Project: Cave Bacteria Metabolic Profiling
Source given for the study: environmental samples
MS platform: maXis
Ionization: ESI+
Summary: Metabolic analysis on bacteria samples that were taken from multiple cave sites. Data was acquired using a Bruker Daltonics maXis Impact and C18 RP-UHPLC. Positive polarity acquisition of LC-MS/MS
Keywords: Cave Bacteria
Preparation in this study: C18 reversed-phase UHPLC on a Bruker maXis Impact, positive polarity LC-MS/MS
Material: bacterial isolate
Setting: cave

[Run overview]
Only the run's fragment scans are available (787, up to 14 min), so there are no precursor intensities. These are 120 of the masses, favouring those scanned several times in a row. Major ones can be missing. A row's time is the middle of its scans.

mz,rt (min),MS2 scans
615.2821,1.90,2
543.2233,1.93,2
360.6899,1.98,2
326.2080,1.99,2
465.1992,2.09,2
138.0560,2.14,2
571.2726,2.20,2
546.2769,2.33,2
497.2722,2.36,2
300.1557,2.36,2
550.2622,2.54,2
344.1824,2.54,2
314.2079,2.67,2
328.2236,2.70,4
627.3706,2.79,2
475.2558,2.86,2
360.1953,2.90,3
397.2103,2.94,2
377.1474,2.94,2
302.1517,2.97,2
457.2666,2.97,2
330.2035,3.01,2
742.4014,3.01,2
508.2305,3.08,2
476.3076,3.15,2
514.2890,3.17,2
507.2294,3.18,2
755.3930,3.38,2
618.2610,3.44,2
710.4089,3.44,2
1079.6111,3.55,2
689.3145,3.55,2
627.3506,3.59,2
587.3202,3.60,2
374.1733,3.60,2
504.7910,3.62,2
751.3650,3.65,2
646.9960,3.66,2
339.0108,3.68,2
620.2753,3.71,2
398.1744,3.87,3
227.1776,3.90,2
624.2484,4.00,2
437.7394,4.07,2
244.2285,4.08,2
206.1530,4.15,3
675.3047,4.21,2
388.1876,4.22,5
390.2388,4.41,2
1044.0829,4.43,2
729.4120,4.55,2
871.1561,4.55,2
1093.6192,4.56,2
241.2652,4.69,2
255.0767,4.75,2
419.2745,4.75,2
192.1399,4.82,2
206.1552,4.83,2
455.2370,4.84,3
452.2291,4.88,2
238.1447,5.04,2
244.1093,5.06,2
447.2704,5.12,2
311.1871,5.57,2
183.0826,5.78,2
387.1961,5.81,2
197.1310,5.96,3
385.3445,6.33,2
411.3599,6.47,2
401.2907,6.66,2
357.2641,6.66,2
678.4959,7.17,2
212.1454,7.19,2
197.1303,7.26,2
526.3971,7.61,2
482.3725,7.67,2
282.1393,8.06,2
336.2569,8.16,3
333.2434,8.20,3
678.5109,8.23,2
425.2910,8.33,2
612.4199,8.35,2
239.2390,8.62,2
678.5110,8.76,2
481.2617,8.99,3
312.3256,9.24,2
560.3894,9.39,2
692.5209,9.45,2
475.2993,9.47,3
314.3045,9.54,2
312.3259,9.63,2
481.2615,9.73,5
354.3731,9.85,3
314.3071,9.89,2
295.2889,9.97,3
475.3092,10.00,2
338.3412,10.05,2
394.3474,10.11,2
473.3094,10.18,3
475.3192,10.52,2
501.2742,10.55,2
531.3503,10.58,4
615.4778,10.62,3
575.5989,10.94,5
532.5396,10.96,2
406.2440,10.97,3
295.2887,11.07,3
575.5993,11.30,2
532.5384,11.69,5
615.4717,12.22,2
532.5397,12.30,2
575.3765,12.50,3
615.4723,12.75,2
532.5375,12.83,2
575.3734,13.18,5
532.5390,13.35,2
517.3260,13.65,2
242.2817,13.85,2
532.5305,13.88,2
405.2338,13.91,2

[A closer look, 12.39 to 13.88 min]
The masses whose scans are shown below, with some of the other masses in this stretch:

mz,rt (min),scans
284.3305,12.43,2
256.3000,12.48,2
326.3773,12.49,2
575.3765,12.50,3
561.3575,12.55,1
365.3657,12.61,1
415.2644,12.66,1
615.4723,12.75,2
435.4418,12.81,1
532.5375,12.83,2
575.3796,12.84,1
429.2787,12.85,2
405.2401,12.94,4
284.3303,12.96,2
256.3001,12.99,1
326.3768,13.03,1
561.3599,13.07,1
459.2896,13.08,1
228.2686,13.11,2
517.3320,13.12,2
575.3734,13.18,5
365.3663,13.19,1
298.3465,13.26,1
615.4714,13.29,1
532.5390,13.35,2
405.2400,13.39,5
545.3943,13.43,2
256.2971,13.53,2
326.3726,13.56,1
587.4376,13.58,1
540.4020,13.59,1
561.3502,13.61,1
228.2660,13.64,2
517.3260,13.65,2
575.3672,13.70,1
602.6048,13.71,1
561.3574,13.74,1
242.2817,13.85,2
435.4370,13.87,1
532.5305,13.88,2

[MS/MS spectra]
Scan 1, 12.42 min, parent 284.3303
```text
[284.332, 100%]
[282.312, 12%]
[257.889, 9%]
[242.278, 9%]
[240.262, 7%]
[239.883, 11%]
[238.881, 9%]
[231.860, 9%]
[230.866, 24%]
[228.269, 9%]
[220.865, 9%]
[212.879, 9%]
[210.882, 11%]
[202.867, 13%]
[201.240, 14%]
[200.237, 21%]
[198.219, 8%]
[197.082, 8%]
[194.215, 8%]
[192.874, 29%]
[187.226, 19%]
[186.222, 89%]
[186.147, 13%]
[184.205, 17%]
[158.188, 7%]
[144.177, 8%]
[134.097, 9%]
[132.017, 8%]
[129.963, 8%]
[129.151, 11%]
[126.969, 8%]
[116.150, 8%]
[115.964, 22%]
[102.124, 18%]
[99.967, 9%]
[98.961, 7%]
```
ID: Tentative composition C19H42N+.

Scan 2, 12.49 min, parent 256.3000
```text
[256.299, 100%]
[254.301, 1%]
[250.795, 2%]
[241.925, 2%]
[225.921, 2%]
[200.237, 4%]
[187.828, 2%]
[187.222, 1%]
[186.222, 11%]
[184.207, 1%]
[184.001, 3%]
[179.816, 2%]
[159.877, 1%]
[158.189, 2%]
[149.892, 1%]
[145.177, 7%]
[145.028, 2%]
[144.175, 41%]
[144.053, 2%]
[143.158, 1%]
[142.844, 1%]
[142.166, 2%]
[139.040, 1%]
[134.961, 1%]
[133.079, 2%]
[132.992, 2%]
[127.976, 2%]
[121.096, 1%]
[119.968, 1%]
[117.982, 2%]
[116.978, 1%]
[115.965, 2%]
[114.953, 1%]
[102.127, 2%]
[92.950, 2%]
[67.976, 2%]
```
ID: Tentative composition C17H38N+. Confidence 0.81. Class: Organonitrogen compounds.
Fragment ions:
102.127 C6H16N+
144.175 C9H22N+
186.222 C12H28N+ (C5H10 lost)
200.237 C13H30N+ (C4H8 lost)
256.299 precursor

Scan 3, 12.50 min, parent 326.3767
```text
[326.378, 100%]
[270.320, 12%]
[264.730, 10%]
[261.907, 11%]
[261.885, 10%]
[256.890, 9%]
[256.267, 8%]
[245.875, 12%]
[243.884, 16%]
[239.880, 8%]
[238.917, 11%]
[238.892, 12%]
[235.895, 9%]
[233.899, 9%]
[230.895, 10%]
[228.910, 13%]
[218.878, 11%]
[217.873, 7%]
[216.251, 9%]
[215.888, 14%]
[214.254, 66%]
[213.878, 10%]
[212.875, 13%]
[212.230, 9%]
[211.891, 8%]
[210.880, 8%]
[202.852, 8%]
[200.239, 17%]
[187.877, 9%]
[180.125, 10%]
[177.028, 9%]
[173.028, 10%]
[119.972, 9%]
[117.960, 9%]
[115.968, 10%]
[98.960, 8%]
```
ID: Tentative composition C22H48N+.

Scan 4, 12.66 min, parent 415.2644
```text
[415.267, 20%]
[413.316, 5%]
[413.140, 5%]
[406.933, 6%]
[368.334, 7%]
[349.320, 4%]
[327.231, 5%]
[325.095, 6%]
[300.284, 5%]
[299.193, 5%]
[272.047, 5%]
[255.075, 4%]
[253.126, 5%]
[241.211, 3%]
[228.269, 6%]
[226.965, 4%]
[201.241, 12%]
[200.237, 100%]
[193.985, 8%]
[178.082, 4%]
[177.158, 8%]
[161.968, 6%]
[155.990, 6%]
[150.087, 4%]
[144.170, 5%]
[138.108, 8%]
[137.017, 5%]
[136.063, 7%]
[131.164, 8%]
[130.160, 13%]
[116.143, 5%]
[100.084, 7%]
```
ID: Fragments with one fitting formula: 130.160 C8H20N+, 116.143 C7H18N+.

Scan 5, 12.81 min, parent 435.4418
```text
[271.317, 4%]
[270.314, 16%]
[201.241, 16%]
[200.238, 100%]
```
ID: Formula candidates: C27H55N4+ 0.25.

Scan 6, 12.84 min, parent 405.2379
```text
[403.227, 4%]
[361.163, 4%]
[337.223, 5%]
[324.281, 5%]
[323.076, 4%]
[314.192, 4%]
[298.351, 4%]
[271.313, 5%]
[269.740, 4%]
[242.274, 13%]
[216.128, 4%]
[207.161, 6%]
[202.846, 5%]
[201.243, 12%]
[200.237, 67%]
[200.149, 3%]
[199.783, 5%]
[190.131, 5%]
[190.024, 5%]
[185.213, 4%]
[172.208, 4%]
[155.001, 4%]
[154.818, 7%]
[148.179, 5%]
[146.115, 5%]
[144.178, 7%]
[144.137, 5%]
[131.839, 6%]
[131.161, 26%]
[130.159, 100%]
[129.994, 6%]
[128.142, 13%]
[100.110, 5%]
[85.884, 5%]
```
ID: Fragments with one fitting formula: 130.159 C8H20N+, 128.142 C8H18N+.

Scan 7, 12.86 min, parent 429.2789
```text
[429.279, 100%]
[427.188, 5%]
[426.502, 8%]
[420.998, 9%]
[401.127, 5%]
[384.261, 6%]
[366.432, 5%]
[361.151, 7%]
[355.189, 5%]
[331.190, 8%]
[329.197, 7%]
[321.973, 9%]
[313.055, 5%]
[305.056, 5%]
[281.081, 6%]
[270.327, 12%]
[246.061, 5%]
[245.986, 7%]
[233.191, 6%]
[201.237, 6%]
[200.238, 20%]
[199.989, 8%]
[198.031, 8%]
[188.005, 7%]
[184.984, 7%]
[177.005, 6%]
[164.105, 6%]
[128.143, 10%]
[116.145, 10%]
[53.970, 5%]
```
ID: Fragments with one fitting formula: 128.143 C8H18N+, 116.145 C7H18N+.

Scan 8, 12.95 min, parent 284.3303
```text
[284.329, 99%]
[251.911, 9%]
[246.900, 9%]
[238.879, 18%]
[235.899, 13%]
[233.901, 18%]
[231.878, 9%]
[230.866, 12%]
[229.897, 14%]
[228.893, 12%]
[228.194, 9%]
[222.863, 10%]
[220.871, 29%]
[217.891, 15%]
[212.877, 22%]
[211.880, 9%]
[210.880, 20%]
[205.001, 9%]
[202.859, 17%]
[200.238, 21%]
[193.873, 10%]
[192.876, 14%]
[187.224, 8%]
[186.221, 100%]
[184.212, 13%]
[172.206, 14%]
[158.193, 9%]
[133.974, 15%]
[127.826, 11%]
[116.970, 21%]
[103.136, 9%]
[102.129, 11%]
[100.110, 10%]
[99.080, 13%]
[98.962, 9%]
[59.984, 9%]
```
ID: Tentative composition C19H42N+. Some main peaks are unassigned, so the spectrum may be mixed.

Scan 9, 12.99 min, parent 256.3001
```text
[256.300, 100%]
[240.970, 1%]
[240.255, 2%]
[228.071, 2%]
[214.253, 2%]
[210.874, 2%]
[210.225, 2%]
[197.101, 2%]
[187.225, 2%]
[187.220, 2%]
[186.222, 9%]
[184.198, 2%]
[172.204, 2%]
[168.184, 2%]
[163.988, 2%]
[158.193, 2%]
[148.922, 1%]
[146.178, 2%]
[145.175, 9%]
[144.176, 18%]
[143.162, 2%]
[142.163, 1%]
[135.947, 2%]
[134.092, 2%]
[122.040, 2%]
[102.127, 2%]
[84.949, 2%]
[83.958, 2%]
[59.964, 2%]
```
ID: Tentative composition C17H38N+. Confidence 0.84. Class: Organonitrogen compounds.
Fragment ions:
102.127 C6H16N+
144.176 C9H22N+
186.222 C12H28N+ (C5H10 lost)
214.253 C14H32N+ (C3H6 lost)
256.300 precursor

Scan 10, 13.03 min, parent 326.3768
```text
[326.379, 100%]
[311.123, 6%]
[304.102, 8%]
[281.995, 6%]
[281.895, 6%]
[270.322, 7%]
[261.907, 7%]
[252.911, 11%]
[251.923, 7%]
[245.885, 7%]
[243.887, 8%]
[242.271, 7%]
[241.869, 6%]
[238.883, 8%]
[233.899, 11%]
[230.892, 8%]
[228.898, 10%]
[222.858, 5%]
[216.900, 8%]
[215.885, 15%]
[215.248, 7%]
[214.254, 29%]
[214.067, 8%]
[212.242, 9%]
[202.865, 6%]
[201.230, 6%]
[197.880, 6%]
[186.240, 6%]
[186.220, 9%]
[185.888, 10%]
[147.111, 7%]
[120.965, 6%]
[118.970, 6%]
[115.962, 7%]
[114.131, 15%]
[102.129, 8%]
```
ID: Tentative composition C22H48N+.

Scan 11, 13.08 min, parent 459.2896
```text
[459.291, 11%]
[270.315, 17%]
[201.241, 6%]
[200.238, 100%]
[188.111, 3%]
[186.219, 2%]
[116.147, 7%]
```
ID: Formula candidates: C23H43N2O5S+ 0.09.

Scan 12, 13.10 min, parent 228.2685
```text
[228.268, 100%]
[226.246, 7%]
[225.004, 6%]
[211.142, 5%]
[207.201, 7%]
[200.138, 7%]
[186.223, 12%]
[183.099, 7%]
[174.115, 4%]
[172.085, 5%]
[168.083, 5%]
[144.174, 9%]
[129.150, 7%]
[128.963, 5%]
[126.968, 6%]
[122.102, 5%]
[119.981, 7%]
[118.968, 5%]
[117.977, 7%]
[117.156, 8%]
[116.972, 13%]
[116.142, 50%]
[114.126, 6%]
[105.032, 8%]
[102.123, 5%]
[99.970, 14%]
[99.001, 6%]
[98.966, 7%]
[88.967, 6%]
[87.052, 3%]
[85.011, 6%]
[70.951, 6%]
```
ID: Tentative composition C15H34N+.

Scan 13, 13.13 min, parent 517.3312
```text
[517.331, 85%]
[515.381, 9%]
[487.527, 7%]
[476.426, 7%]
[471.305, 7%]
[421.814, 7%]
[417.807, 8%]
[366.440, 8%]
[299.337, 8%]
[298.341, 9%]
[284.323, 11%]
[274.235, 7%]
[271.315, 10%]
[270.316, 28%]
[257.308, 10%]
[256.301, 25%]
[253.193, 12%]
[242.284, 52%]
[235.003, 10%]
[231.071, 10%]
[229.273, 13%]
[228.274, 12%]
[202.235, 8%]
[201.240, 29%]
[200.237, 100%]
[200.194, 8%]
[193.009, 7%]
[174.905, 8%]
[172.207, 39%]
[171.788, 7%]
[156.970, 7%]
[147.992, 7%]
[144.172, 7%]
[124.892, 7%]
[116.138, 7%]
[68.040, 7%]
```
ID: Formula candidates: C26H49N2O6S+ 0.16. Fragments with one fitting formula: 172.207 C11H26N+.

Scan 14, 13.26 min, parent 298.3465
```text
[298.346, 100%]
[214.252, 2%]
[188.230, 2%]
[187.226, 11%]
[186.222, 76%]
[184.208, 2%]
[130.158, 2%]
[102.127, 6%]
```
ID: Ion formula C20H44N+; adduct and structure open. Confidence 0.97. Class: Organonitrogen compounds.
Fragment ions:
102.127 C6H16N+
186.222 C12H28N+
298.346 precursor

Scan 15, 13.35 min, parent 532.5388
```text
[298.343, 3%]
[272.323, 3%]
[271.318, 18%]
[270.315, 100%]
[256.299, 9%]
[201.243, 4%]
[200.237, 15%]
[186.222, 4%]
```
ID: Formula candidates: C36H70NO+ 0.19.

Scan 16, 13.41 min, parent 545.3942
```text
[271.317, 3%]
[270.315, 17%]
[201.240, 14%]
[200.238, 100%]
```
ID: Formula candidates: C32H53N2O5+ 0.10.

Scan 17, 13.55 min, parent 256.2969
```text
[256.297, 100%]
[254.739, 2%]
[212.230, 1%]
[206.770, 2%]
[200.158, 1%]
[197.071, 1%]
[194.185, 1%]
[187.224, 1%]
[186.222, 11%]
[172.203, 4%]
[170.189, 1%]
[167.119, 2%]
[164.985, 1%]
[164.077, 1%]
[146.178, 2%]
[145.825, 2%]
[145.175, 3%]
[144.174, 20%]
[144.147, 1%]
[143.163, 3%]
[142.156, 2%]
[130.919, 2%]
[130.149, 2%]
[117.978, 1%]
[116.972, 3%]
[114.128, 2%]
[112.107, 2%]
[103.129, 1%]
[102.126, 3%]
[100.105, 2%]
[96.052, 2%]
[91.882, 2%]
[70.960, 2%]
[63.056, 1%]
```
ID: Ion formula C17H38N+; adduct and structure open. Confidence 0.96. Class: Organonitrogen compounds. A better scan would help confirm this.
Fragment ions:
114.128 C7H16N+
144.174 C9H22N+
170.189 C11H24N+ (C6H14 lost)
186.222 C12H28N+ (C5H10 lost)

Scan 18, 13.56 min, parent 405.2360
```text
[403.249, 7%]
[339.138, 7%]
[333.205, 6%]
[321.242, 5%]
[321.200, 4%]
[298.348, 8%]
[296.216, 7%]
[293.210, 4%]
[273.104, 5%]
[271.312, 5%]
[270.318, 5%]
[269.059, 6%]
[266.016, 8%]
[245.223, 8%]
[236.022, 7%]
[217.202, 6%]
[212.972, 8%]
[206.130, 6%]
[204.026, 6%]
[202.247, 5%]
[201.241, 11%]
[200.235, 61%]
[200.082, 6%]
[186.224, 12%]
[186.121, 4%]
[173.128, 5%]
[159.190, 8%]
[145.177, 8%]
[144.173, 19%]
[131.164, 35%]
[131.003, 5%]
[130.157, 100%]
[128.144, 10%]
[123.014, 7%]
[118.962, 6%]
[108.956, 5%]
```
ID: Fragments with one fitting formula: 144.173 C9H22N+, 128.144 C8H18N+.

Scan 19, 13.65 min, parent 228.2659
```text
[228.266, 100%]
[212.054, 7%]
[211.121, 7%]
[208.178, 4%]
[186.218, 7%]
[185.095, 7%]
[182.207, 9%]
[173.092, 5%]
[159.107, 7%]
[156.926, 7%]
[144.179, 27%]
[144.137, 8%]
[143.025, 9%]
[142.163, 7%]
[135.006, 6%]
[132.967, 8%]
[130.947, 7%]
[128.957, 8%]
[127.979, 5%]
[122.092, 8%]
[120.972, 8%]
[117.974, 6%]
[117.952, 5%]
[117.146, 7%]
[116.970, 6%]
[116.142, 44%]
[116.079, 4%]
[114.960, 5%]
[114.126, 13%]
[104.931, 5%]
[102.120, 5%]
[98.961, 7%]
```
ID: Tentative composition C15H34N+. A better scan would help confirm this.

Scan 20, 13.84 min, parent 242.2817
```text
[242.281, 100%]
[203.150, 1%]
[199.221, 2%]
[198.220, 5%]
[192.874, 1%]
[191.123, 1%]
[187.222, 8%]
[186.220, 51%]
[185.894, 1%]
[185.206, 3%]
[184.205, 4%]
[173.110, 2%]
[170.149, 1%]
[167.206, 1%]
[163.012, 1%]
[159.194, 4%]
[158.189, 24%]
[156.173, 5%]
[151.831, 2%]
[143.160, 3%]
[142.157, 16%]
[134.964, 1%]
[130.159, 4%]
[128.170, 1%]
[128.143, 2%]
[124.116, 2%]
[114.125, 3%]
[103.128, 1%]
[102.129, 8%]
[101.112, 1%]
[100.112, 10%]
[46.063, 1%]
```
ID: Losses from the precursor: C4H8 to 186.220. Fragments with one fitting formula: 158.189 C10H24N+, 130.159 C8H20N+, 100.112 C6H14N+.

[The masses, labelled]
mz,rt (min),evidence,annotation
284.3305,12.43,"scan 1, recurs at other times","tentatively C19H42N+ (perhaps background, or a peak's tail)"
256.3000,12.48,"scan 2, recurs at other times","tentatively C17H38N+ (perhaps background, or a peak's tail)"
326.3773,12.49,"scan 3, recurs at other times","tentatively C22H48N+ (perhaps background, or a peak's tail)"
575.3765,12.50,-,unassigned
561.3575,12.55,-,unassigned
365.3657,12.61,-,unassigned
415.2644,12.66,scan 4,unassigned
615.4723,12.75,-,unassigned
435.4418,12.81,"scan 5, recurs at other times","unassigned (perhaps background, or a peak's tail)"
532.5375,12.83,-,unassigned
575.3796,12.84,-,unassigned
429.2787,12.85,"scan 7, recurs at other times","unassigned (perhaps background, or a peak's tail)"
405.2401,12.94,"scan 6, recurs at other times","unassigned (perhaps background, or a peak's tail)"
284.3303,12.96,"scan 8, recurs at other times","tentatively C19H42N+ (the spectrum may be mixed) (perhaps background, or a peak's tail)"
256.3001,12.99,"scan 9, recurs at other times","tentatively C17H38N+ (perhaps background, or a peak's tail)"
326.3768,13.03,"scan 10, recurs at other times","tentatively C22H48N+ (perhaps background, or a peak's tail)"
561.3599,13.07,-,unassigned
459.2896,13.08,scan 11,unassigned
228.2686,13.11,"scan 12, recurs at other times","tentatively C15H34N+ (perhaps background, or a peak's tail)"
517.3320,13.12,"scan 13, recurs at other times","unassigned (perhaps background, or a peak's tail)"
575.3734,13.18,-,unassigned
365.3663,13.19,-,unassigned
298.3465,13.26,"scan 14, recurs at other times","C20H44N+ (perhaps background, or a peak's tail)"
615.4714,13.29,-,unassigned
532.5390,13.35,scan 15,unassigned
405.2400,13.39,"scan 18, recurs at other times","unassigned (perhaps background, or a peak's tail)"
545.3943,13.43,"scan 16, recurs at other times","unassigned (perhaps background, or a peak's tail)"
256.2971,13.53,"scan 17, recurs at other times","probably C17H38N+ (perhaps background, or a peak's tail)"
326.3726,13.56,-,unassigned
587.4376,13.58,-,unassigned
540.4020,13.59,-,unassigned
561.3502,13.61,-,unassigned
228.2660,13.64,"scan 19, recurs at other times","tentatively C15H34N+ (perhaps background, or a peak's tail)"
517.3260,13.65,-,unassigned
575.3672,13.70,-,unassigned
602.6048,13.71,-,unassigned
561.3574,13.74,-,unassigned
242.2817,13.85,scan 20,unassigned
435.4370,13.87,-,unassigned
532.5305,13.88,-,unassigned